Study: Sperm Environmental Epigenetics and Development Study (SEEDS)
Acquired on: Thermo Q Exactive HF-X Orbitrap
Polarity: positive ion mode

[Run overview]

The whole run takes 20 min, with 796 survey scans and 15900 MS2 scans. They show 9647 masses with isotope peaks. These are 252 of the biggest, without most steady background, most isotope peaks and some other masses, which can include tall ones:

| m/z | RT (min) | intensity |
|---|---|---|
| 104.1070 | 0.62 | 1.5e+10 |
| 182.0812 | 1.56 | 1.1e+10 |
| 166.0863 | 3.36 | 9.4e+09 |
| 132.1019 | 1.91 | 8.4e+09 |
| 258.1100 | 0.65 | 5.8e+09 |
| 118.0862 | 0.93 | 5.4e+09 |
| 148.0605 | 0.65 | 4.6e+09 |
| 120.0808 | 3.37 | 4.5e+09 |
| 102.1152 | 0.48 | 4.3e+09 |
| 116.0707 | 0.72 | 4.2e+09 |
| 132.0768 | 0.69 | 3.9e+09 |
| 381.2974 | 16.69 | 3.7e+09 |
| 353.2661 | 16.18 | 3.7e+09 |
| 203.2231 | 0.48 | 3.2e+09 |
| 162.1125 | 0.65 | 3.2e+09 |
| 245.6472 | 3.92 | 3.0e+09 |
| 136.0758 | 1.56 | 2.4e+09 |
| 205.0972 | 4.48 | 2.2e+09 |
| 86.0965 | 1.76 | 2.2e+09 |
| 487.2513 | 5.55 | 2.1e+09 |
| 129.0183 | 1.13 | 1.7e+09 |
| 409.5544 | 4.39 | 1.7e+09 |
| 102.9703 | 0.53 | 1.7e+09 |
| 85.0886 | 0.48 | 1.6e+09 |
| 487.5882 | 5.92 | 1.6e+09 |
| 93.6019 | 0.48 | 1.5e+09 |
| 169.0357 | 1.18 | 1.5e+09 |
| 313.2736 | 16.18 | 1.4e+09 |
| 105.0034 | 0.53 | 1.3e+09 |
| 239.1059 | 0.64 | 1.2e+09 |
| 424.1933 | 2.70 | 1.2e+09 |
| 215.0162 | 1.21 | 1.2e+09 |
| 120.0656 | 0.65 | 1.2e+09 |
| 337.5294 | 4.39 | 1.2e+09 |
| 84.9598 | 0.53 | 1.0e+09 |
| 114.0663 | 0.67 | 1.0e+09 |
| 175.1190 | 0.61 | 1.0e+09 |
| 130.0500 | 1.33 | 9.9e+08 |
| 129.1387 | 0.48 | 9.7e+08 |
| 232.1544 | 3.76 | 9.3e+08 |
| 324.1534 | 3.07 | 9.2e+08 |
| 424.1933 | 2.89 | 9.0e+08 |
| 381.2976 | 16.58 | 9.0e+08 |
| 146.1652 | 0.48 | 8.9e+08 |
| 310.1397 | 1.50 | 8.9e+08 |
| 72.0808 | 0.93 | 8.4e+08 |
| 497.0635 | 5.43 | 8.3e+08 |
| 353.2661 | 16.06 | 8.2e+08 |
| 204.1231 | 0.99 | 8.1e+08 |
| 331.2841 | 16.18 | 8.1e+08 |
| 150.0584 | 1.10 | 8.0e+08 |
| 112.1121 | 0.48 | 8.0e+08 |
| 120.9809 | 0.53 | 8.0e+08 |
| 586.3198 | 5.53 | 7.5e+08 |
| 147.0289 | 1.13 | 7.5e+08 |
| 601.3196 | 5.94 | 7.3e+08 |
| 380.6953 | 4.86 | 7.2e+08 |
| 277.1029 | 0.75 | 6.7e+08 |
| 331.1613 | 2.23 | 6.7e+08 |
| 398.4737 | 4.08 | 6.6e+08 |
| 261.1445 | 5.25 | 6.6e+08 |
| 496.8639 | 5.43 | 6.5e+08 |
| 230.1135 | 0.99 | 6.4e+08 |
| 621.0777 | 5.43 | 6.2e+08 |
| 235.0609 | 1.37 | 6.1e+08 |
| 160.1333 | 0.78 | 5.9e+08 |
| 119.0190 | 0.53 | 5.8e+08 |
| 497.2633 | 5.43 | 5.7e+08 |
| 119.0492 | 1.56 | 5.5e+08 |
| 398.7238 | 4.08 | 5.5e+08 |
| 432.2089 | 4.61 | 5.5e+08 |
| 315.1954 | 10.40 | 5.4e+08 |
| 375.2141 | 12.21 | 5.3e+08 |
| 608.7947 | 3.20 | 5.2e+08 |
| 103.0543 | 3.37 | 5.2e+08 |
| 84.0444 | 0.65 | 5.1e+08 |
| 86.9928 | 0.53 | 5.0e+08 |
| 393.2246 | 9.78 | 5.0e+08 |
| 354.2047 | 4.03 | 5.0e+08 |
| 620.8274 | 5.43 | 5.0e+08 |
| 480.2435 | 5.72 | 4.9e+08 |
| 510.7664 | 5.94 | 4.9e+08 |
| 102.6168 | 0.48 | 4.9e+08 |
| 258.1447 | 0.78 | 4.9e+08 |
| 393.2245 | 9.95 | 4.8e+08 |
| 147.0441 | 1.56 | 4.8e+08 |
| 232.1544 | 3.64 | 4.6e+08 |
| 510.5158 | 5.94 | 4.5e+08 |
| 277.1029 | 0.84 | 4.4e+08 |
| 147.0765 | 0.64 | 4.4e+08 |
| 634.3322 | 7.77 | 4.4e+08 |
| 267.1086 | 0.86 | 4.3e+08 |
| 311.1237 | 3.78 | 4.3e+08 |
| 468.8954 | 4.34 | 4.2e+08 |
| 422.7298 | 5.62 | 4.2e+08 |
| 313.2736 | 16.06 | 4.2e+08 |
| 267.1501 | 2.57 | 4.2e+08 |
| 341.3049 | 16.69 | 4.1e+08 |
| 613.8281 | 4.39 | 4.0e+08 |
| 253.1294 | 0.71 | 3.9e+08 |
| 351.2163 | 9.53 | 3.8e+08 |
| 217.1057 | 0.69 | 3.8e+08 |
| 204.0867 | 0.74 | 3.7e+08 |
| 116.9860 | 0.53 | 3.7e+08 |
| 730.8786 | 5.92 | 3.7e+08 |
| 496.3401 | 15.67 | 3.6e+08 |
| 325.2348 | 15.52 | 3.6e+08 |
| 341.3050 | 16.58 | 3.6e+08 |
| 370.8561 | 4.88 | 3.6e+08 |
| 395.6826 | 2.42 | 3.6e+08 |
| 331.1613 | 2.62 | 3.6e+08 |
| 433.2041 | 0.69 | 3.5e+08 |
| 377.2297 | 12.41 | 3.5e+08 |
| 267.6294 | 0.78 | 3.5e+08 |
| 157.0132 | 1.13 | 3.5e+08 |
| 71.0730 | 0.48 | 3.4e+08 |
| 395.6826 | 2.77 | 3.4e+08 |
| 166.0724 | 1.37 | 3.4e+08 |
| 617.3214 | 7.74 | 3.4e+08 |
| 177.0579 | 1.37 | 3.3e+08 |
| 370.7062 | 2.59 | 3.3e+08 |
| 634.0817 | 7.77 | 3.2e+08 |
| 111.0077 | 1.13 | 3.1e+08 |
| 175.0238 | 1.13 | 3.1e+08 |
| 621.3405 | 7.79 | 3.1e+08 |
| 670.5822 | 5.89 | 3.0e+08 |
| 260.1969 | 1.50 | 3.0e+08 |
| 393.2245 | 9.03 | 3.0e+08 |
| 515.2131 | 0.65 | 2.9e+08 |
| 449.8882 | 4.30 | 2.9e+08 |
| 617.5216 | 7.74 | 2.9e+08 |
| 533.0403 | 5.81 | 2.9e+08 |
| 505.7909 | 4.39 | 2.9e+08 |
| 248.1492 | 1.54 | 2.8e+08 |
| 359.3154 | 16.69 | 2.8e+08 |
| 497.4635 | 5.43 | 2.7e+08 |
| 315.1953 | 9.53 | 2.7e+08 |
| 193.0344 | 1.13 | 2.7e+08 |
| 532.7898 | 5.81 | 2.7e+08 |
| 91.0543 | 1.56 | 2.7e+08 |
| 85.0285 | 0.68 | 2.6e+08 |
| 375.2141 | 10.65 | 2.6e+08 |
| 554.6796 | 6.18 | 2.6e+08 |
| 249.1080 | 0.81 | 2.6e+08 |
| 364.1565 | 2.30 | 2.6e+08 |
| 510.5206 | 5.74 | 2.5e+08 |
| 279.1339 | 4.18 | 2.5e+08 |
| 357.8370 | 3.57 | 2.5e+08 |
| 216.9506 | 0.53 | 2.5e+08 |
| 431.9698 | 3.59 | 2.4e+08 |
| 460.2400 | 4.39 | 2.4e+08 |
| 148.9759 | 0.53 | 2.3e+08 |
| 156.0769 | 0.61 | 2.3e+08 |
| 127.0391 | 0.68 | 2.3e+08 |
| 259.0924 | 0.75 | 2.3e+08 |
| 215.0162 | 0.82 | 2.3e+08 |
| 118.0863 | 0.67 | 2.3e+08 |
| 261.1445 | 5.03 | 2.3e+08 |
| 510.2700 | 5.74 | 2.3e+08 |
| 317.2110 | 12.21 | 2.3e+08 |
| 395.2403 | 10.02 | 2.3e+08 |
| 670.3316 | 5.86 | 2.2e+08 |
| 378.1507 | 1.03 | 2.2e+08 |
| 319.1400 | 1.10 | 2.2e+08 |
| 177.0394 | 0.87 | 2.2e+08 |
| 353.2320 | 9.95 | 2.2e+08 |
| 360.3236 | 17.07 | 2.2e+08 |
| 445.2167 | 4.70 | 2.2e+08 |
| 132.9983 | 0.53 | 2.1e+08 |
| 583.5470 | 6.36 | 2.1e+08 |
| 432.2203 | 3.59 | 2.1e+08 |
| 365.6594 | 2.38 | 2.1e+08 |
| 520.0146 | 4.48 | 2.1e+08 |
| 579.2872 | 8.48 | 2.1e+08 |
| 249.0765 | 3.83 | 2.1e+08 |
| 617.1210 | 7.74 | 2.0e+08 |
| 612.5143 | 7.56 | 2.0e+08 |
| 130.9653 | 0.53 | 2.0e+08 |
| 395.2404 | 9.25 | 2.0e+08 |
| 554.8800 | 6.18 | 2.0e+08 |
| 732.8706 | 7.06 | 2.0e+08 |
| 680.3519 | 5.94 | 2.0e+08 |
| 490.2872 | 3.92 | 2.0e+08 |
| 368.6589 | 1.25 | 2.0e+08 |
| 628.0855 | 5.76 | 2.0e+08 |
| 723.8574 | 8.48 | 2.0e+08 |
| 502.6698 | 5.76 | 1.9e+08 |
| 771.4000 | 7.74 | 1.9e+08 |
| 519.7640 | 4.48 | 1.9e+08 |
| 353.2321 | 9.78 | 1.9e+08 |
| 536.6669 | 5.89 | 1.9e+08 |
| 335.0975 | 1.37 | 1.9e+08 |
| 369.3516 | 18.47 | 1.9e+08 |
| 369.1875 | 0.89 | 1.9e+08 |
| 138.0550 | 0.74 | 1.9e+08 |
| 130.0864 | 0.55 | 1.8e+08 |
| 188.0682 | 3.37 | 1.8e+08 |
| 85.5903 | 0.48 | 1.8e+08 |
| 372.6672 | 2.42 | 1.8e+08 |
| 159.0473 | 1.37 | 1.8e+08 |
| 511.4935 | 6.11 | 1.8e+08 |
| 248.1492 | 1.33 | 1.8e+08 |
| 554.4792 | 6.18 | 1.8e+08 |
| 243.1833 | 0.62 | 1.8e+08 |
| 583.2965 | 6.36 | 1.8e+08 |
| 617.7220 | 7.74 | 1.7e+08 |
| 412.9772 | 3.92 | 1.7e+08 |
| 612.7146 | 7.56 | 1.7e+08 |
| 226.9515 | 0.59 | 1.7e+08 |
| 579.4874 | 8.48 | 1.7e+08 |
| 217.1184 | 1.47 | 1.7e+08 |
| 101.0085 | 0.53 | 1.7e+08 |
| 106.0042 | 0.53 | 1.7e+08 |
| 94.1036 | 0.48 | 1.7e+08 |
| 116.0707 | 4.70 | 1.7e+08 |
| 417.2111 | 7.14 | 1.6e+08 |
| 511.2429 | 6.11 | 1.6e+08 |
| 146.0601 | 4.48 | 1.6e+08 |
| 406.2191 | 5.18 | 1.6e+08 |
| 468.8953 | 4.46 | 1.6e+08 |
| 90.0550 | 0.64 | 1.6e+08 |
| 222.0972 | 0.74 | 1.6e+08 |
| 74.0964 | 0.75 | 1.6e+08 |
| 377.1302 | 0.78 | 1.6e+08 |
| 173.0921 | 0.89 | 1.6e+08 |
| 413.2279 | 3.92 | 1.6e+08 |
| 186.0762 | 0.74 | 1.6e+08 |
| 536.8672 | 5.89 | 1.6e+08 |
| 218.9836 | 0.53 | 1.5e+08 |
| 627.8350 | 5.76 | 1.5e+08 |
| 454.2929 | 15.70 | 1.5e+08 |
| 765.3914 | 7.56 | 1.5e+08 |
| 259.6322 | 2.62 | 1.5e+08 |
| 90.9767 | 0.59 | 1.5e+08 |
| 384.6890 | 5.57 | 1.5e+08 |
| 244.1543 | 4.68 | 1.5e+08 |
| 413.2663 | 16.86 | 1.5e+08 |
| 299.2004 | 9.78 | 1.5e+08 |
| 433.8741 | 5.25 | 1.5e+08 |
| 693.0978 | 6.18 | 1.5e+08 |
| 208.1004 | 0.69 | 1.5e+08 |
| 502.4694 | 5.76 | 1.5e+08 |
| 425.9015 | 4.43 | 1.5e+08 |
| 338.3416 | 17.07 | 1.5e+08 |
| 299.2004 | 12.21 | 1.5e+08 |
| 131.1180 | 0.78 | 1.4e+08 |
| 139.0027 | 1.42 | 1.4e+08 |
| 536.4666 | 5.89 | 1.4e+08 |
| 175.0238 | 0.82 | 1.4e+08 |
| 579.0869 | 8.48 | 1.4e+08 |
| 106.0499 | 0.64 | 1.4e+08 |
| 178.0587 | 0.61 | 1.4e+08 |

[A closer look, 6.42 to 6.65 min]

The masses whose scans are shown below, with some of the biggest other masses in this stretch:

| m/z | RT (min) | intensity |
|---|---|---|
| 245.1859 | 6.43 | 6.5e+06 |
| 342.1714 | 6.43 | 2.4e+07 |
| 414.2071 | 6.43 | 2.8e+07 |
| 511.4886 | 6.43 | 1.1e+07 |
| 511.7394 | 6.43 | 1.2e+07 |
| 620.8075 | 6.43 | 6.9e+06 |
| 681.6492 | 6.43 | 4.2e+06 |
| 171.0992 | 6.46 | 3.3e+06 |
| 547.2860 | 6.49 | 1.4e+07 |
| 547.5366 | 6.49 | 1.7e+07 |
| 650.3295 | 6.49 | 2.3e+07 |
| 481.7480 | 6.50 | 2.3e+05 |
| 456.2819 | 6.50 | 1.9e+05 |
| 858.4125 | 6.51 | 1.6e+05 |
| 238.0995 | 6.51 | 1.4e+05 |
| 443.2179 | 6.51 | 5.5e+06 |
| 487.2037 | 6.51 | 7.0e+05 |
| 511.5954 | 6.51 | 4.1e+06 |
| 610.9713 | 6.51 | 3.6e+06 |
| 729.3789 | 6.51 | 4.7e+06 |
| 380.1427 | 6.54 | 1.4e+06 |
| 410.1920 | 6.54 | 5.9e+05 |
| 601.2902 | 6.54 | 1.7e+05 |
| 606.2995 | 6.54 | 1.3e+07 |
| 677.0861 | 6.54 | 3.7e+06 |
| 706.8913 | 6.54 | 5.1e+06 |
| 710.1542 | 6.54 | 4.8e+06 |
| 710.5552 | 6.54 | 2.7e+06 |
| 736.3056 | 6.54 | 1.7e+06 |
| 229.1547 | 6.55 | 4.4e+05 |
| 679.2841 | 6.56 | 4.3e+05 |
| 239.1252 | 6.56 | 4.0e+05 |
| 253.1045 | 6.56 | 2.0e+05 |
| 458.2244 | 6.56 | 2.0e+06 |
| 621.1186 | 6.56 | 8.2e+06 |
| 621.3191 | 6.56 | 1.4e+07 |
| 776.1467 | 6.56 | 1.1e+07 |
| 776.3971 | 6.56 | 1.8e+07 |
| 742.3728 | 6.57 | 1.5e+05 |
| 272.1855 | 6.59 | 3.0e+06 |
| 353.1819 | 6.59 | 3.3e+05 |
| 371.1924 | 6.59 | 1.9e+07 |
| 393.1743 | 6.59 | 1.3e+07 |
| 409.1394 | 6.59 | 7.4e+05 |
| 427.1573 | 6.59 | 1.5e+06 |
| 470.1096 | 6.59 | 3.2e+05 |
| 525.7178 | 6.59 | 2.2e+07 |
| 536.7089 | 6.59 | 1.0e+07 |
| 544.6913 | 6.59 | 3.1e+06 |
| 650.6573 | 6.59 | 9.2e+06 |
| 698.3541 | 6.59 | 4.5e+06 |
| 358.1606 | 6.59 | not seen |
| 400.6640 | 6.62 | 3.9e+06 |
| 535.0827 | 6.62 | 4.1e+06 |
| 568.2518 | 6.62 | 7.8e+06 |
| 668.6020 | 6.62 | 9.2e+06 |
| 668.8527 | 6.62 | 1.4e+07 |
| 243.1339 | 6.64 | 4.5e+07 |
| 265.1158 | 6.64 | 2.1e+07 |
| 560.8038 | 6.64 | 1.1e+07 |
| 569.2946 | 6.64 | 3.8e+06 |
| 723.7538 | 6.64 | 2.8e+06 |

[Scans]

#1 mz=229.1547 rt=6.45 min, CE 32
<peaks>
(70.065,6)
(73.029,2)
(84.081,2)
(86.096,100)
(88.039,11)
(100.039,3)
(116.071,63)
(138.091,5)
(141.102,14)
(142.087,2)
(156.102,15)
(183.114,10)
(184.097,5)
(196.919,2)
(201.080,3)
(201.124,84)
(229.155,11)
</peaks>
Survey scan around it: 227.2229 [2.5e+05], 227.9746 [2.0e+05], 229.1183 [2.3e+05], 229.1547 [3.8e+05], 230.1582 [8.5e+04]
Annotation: C11H21N2O3+; most likely C11H20N2O3 as [M+H]+. No structure assigned. Likely class: Carboxylic acids and derivatives.
Peak formulas, by exact mass: 70.065 C4H8N+ | 86.096 C5H12N+ | 88.039 C3H6NO2+ | 116.071 C5H10NO2+ | 138.091 C8H12NO+ (C3H9NO2 lost) | 141.102 C7H13N2O+ (C4H8O2 lost) | 156.102 C8H14NO2+ (C3H7NO lost) | 183.114 C9H15N2O2+ (C2H6O lost) | 184.097 C9H14NO3+ (C2H7N lost) | 201.124 C9H17N2O3+ (C2H4 lost) | 229.155 C11H21N2O3+ precursor

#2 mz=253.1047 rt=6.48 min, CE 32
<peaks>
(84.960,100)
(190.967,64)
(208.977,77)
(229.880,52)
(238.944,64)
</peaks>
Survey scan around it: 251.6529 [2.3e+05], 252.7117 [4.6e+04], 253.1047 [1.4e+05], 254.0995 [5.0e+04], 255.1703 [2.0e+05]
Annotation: Likely inorganic or metal-containing ion.

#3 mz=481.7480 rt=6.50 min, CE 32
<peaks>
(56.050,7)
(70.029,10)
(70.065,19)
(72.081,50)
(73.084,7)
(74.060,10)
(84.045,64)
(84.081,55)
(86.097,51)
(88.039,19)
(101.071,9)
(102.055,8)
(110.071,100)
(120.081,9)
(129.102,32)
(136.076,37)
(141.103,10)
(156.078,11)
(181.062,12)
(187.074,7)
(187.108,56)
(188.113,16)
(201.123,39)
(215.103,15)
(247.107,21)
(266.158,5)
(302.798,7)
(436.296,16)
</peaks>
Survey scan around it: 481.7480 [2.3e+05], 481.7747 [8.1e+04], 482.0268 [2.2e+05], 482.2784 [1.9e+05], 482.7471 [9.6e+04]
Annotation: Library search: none. Formula: undetermined. Low-mass fragments fit 136.076 C8H10NO+, 129.102 C6H13N2O+, 120.081 C8H10N+, 110.071 C5H8N3+, 102.055 C4H8NO2+, 101.071 C4H9N2O+, 88.039 C3H6NO2+, 86.097 C5H12N+, 84.081 C5H10N+, 84.045 C4H6NO+, 74.060 C3H8NO+, 72.081 C4H10N+, 70.065 C4H8N+, 70.029 C3H4NO+, 56.050 C3H6N+. Often a marker: 136.076 (tyrosine immonium), 110.071 (histidine immonium), 86.097 (leucine or isoleucine immonium); isomers are possible. The spectrum may be mixed.

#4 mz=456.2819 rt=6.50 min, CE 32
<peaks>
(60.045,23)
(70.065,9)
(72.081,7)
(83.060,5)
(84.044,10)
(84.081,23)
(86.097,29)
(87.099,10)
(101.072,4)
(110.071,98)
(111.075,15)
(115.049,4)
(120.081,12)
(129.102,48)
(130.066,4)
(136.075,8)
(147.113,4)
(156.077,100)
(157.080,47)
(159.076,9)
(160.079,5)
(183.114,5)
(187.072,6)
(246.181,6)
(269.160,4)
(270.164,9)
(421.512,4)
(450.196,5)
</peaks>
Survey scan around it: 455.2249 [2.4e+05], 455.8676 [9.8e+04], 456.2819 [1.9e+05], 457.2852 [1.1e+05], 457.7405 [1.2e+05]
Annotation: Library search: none. Formula: undetermined. Low-mass fragments fit 159.076 C6H11N2O3+, 156.077 C6H10N3O2+, 129.102 C6H13N2O+, 120.081 C8H10N+, 110.071 C5H8N3+, 86.097 C5H12N+, 84.081 C5H10N+, 84.044 C4H6NO+, 72.081 C4H10N+, 70.065 C4H8N+, 60.045 C2H6NO+. Often a marker: 110.071 (histidine immonium), 86.097 (leucine or isoleucine immonium), 84.081 (lysine or pipecolate immonium); isomers are possible. The spectrum may be mixed.

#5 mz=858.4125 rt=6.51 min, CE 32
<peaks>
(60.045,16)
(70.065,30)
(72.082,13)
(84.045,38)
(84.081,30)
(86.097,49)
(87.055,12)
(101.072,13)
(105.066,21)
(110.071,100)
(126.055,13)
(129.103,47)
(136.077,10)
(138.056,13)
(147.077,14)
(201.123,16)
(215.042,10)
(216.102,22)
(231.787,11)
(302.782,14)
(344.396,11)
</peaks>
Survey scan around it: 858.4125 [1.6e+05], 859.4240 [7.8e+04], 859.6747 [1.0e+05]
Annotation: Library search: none. Formula: undetermined. Low-mass fragments fit 147.077 C5H11N2O3+, 129.103 C6H13N2O+, 126.055 C6H8NO2+, 110.071 C5H8N3+, 105.066 C3H9N2O2+, 87.055 C3H7N2O+, 86.097 C5H12N+, 84.081 C5H10N+, 84.045 C4H6NO+, 70.065 C4H8N+, 60.045 C2H6NO+. Often a marker: 110.071 (histidine immonium), 86.097 (leucine or isoleucine immonium), 84.081 (lysine or pipecolate immonium); isomers are possible.

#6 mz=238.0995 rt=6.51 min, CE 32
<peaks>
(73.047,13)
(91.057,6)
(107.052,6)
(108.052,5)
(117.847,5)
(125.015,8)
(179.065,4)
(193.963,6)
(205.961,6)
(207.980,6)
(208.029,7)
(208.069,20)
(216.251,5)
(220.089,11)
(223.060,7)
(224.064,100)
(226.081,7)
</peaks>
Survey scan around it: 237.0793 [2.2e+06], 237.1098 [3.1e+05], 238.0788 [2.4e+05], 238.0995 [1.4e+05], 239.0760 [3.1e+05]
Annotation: Ion formula C13H17ClNO+; adduct and structure open. A better scan would help confirm this. The spectrum may be mixed.

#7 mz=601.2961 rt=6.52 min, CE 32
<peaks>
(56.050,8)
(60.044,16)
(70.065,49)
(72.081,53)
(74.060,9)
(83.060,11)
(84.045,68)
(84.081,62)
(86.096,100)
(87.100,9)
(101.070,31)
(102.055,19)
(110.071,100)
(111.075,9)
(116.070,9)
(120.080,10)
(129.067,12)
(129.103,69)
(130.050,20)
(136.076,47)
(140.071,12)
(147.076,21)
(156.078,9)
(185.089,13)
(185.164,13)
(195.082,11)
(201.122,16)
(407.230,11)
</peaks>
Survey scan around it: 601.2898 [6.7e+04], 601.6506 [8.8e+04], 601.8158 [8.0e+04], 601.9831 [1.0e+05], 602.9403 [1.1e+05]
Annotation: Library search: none. Formula: undetermined. Low-mass fragments fit 147.076 C5H11N2O3+, 136.076 C8H10NO+, 130.050 C5H8NO3+, 129.103 C6H13N2O+, 116.070 C5H10NO2+, 110.071 C5H8N3+, 102.055 C4H8NO2+, 101.070 C4H9N2O+, 86.096 C5H12N+, 84.081 C5H10N+, 84.045 C4H6NO+, 83.060 C4H7N2+, 74.060 C3H8NO+, 72.081 C4H10N+, 70.065 C4H8N+, 60.044 C2H6NO+, 56.050 C3H6N+. Often a marker: 136.076 (tyrosine immonium), 110.071 (histidine immonium), 86.096 (leucine or isoleucine immonium); isomers are possible.

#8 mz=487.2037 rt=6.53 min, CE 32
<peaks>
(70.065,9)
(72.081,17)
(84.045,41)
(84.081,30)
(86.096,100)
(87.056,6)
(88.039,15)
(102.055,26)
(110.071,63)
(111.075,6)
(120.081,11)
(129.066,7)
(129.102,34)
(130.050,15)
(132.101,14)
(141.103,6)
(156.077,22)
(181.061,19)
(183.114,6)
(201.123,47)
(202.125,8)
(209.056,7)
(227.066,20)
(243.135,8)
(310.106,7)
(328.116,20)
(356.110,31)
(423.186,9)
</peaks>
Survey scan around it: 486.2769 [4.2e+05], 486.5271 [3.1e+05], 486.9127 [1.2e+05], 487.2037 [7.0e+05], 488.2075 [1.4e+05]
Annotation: C20H31N4O10+; most likely C20H30N4O10 as [M+H]+. No structure assigned. A better scan would help confirm this. The spectrum may be mixed.
Peak formulas, by exact mass: 70.065 C4H8N+ | 72.081 C4H10N+ | 84.045 C4H6NO+ | 84.081 C5H10N+ | 86.096 C5H12N+ | 87.056 C3H7N2O+ | 88.039 C3H6NO2+ | 102.055 C4H8NO2+ | 110.071 C5H8N3+ | 120.081 C8H10N+ | 129.066 C5H9N2O2+ | 129.102 C6H13N2O+ | 130.050 C5H8NO3+ | 132.101 C6H14NO2+ | 141.103 C7H13N2O+ | 156.077 C6H10N3O2+ | 181.061 C8H9N2O3+ | 183.114 C9H15N2O2+ | 201.123 C9H17N2O3+ | 209.056 C9H9N2O4+ | 227.066 C9H11N2O5+ | 243.135 C11H19N2O4+ | 328.116 C15H20O8+• | 356.110 C14H18N3O8+ | 423.186 C19H27N4O7+ (CH2O2 + H2O lost)

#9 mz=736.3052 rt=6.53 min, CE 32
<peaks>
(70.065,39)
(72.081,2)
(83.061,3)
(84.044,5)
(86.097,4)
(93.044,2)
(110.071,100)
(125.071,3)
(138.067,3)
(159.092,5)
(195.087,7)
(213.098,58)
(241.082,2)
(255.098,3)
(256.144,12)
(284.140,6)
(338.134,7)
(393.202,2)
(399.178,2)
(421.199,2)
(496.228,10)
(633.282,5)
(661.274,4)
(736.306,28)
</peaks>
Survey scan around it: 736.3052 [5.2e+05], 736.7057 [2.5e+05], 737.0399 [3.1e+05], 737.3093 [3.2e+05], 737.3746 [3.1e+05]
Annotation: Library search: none. Formula: undetermined. Low-mass fragments fit 159.092 C10H11N2+, 110.071 C5H8N3+, 70.065 C4H8N+. Often a marker: 110.071 (histidine immonium), 70.065 (proline immonium); isomers are possible. The spectrum may be mixed.

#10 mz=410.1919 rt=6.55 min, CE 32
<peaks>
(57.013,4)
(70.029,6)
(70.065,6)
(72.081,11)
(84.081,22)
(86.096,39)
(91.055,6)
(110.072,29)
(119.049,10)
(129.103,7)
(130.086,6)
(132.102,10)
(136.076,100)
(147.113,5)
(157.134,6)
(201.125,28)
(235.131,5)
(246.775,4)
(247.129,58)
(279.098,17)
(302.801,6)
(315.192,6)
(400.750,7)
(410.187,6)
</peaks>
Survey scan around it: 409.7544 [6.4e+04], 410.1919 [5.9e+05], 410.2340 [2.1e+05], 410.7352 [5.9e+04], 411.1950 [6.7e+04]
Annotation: Tentatively Tyr-Ile-Asp, CCC(C)C(NC(=O)C(N)Cc1ccc(O)cc1)C(=O)NC(CC(=O)O)C(=O)O or a related isomer (C19H27N3O7, [M+H]+).
Peak formulas, by exact mass: 70.029 C3H4NO+ | 70.065 C4H8N+ | 72.081 C4H10N+ | 84.081 C5H10N+ | 86.096 C5H12N+ | 91.055 C7H7+ | 110.072 C5H8N3+ | 119.049 C8H7O+ | 129.103 C6H13N2O+ | 130.086 C6H12NO2+ | 132.102 C6H14NO2+ | 136.076 C8H10NO+ | 147.113 C6H15N2O2+ | 157.134 C8H17N2O+ | 247.129 C10H19N2O5+ | 279.098 C13H15N2O5+

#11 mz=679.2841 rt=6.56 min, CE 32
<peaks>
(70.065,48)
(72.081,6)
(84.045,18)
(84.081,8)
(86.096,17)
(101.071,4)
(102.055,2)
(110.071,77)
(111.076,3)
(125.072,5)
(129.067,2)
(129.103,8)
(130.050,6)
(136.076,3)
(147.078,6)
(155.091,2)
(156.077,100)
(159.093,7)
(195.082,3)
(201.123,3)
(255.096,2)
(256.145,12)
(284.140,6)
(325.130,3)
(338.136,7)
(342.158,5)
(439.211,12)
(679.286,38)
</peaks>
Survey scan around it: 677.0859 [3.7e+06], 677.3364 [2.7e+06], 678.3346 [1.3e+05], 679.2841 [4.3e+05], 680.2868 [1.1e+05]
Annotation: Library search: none. Formula: undetermined. Low-mass fragments fit 156.077 C6H10N3O2+, 130.050 C5H8NO3+, 110.071 C5H8N3+, 86.096 C5H12N+, 84.081 C5H10N+, 84.045 C4H6NO+, 72.081 C4H10N+, 70.065 C4H8N+. Often a marker: 110.071 (histidine immonium), 86.096 (leucine or isoleucine immonium), 84.045 (glutamate or glutamine fragment); isomers are possible.

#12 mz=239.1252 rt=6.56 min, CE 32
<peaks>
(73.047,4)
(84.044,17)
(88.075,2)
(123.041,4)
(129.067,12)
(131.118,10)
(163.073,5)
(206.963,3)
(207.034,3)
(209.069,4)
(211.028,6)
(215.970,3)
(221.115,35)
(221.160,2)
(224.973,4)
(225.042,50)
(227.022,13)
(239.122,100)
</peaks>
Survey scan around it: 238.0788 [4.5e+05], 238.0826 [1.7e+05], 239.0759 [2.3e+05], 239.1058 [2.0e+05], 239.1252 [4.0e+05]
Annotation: Likely siloxane background ion. A better scan would help confirm this. The spectrum may be mixed.

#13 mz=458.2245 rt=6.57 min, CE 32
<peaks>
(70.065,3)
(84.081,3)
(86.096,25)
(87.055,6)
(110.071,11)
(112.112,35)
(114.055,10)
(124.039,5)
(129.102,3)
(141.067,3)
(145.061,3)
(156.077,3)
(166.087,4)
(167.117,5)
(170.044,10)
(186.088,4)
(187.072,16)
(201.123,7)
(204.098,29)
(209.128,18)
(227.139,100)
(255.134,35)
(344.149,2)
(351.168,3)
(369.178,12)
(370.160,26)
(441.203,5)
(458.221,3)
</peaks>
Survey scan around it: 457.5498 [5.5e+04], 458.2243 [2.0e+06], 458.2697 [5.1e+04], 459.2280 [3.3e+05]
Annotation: C19H32N5O8+; most likely C19H31N5O8 as [M+H]+. No structure assigned.
Peak formulas, by exact mass: 86.096 C5H12N+ | 87.055 C3H7N2O+ | 110.071 C5H8N3+ | 112.112 C7H14N+ | 114.055 C5H8NO2+ | 124.039 C6H6NO2+ | 166.087 C9H12NO2+ | 170.044 C7H8NO4+ | 186.088 C7H12N3O3+ | 187.072 C7H11N2O4+ | 201.123 C9H17N2O3+ | 204.098 C7H14N3O4+ | 209.128 C11H17N2O2+ | 227.139 C11H19N2O3+ | 255.134 C12H19N2O4+ | 369.178 C16H25N4O6+ (C3H7NO2 lost) | 370.160 C16H24N3O7+ (C3H8N2O lost) | 458.221 C19H32N5O8+ precursor

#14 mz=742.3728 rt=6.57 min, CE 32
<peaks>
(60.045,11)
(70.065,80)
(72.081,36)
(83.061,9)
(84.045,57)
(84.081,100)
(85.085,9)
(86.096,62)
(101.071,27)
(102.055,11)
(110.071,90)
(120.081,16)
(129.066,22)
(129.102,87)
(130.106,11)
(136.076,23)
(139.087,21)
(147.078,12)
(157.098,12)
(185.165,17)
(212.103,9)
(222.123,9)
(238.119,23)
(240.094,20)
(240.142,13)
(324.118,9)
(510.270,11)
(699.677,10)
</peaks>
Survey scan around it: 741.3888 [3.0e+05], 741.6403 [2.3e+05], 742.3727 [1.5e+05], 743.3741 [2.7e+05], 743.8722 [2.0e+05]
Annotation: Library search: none. Formula: undetermined. Low-mass fragments fit 139.087 C7H11N2O+, 136.076 C8H10NO+, 129.102 C6H13N2O+, 129.066 C5H9N2O2+, 120.081 C8H10N+, 110.071 C5H8N3+, 102.055 C4H8NO2+, 101.071 C4H9N2O+, 86.096 C5H12N+, 84.081 C5H10N+, 84.045 C4H6NO+, 83.061 C4H7N2+, 72.081 C4H10N+, 70.065 C4H8N+, 60.045 C2H6NO+. Often a marker: 136.076 (tyrosine immonium), 120.081 (phenylalanine immonium), 110.071 (histidine immonium); isomers are possible. The spectrum may be mixed.

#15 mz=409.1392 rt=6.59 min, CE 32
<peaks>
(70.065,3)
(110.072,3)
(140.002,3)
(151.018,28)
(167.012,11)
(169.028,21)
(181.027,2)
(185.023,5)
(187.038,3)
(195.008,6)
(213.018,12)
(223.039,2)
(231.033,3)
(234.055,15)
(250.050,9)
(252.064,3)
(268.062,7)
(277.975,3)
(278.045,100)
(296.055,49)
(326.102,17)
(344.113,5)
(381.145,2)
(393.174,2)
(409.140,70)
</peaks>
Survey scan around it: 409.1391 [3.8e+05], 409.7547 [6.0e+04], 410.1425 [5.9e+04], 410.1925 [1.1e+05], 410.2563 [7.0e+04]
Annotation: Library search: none. Candidate ion formulas, none certain: C22H21N2O6+ 0.65; C14H25N4O8S+ 0.09. Top candidate: [M+H]+ of C22H20N2O6. Under C22H21N2O6+: fragments: 344.113 C18H18NO6+, 326.102 C18H16NO5+, 296.055 C16H10NO5+, 268.062 C15H10NO4+, 250.050 C15H8NO3+, 234.055 C15H8NO2+.

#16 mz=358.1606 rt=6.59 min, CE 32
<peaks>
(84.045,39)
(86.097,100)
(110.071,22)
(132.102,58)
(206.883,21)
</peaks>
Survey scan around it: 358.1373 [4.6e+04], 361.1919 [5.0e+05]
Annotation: Ion formula probably C15H24N3O7+.
Peak formulas, by exact mass: 84.045 C4H6NO+ | 86.097 C5H12N+ | 110.071 C5H8N3+ | 132.102 C6H14NO2+

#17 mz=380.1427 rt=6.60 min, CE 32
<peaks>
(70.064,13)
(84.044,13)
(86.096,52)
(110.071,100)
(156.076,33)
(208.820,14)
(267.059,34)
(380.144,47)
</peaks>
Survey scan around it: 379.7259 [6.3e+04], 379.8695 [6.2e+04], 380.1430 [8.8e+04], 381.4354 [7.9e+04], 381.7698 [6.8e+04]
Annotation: C15H23N3NaO7+; most likely C15H23N3O7 as [M+Na]+. No structure assigned. A better scan would help confirm this. The spectrum may be mixed.
Candidates for C15H23N3O7 [M+Na]+, with the chance of each: 9% CCC(C)C(NC(=O)C(CC(=O)O)NC(=O)C1CCC(=O)N1)C(=O)O (in silico) | 8% CC(C)CC(NC(=O)C(CC(=O)O)NC(=O)C1CCC(=O)N1)C(=O)O (in silico) | 83% other
Peak formulas, by exact mass: 70.064 C4H8N+ | 84.044 C4H6NO+ | 86.096 C5H12N+ | 110.071 C5H8N3+ | 267.059 C9H12N2NaO6+ | 380.144 C15H23N3NaO7+ precursor

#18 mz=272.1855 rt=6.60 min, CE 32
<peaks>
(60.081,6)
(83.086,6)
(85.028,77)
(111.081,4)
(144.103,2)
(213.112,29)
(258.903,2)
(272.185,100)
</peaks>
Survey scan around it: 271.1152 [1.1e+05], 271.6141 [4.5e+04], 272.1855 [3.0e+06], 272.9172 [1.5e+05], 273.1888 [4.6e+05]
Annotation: Lipid: CAR 7:1 (C14H25NO4, [M+H]+).
Peak formulas, by exact mass: 60.081 C3H10N+ | 83.086 C6H11+ | 85.028 C4H5O2+ | 111.081 C7H11O+ | 213.112 C11H17O4+ (C3H9N lost) | 272.185 C14H26NO4+ precursor

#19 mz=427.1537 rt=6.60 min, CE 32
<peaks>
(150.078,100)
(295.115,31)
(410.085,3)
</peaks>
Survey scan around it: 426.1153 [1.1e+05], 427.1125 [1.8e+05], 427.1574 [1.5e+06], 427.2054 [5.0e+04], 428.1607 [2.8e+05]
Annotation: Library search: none. Candidate ion formulas, none certain: C18H22F3N6OS+ 0.54. Top candidate: [M+H]+ of C18H21F3N6OS. Low-mass fragments fit 150.078 C6H8N5+.

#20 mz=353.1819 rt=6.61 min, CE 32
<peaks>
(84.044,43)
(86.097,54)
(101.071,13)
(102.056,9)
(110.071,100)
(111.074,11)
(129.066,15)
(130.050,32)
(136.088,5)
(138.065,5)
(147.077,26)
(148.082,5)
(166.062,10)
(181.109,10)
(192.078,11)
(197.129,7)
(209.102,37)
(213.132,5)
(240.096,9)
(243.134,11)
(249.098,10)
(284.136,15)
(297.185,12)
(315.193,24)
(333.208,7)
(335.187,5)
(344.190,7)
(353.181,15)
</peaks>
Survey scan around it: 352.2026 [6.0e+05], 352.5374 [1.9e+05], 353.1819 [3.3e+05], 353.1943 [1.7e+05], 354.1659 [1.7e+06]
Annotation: Ion formula C16H25N4O5+; adduct and structure open. This ion alone may not settle the call.
Peak formulas, by exact mass: 84.044 C4H6NO+ | 86.097 C5H12N+ | 101.071 C4H9N2O+ | 102.056 C4H8NO2+ | 110.071 C5H8N3+ | 129.066 C5H9N2O2+ | 130.050 C5H8NO3+ | 136.088 C7H10N3+ | 147.077 C5H11N2O3+ | 166.062 C7H8N3O2+ | 181.109 C8H13N4O+ | 192.078 C9H10N3O2+ | 197.129 C10H17N2O2+ | 243.134 C11H19N2O4+ | 249.098 C11H13N4O3+ | 353.181 C16H25N4O5+ precursor

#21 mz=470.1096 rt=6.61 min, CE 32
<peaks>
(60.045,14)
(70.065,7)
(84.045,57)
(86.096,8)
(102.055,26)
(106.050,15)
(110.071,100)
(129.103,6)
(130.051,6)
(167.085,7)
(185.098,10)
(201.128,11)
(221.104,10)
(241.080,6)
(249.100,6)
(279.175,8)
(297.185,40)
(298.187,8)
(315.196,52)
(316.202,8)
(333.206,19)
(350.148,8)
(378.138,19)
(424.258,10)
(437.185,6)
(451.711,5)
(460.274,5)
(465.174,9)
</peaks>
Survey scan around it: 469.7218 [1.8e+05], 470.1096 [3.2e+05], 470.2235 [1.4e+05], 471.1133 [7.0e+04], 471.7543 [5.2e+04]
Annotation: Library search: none. Formula: undetermined. Low-mass fragments fit 110.071 C5H8N3+, 106.050 C3H8NO3+, 102.055 C4H8NO2+, 86.096 C5H12N+, 84.045 C4H6NO+, 70.065 C4H8N+, 60.045 C2H6NO+. Often a marker: 110.071 (histidine immonium), 84.045 (glutamate or glutamine fragment); isomers are possible. The spectrum may be mixed.

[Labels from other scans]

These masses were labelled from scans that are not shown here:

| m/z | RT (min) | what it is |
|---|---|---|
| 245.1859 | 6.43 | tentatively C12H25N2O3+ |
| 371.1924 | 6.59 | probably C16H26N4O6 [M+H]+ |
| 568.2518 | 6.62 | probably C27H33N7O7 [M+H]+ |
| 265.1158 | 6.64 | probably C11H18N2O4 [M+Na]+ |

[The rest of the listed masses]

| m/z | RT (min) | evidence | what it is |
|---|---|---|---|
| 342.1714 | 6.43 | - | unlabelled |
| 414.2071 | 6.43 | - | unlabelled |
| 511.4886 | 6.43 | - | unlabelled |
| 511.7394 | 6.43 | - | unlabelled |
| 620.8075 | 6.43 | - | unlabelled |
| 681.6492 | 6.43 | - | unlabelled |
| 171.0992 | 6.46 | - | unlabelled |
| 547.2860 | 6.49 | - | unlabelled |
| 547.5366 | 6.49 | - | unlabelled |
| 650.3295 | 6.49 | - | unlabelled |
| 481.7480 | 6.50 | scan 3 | unlabelled |
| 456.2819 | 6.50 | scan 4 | unlabelled |
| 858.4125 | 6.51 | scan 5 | unlabelled |
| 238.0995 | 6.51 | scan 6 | probably C13H17ClNO+ (the spectrum may be mixed) |
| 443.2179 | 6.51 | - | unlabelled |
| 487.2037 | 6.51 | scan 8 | probably C20H30N4O10 [M+H]+ (the spectrum may be mixed) |
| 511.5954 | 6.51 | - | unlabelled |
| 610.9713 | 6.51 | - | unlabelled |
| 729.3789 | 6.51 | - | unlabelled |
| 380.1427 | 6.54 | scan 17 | probably C15H23N3O7 [M+Na]+ (the spectrum may be mixed) |
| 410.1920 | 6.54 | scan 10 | tentatively Tyr-Ile-Asp or an isomer, C19H27N3O7 [M+H]+ |
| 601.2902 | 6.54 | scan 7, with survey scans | probably an isotope peak of 600.9546 |
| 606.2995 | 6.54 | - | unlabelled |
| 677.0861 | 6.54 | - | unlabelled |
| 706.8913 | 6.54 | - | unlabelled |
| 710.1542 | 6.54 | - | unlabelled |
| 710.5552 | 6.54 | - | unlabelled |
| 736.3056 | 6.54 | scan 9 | unlabelled |
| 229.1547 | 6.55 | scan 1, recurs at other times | probably C11H20N2O3 [M+H]+ (perhaps background, or a peak's tail) |
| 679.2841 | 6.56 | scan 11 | unlabelled |
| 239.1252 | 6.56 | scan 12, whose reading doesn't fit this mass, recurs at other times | unlabelled (perhaps background, or a peak's tail) |
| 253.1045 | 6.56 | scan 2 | probably an inorganic or metal-containing ion |
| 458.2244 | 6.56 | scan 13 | probably C19H31N5O8 [M+H]+ |
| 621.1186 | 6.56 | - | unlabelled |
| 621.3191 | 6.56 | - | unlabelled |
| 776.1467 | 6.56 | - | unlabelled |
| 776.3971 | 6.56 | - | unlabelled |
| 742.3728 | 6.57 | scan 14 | unlabelled |
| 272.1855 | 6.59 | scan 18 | CAR 7:1, C14H25NO4 [M+H]+ |
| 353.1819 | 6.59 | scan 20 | probably C16H25N4O5+ |
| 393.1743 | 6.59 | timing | probably [M+Na]+ of the molecule that gives 371.1924 (C16H26N4O6) |
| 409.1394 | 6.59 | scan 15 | unlabelled |
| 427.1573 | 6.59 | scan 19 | unlabelled |
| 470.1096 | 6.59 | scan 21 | unlabelled |
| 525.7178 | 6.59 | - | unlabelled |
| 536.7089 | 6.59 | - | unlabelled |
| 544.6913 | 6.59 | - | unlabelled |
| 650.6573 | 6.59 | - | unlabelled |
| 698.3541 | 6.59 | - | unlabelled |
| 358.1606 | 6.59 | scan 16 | tentatively C15H24N3O7+ (not in the survey scan, so doubtful) |
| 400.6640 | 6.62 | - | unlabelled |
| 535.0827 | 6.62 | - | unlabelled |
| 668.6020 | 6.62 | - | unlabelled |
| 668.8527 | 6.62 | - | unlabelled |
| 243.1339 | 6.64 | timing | probably [M+H]+ of the molecule that gives 265.1158 (C11H18N2O4) |
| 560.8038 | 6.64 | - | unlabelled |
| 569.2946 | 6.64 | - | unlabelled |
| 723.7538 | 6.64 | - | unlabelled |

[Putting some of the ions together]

- At 6.59 min, 2 masses probably come from one molecule, C16H26N4O6: 371.1924 [M+H]+ and 393.1743 [M+Na]+.
- At 6.64 min, 2 masses probably come from one molecule, C11H18N2O4: 265.1158 [M+Na]+ and 243.1339 [M+H]+.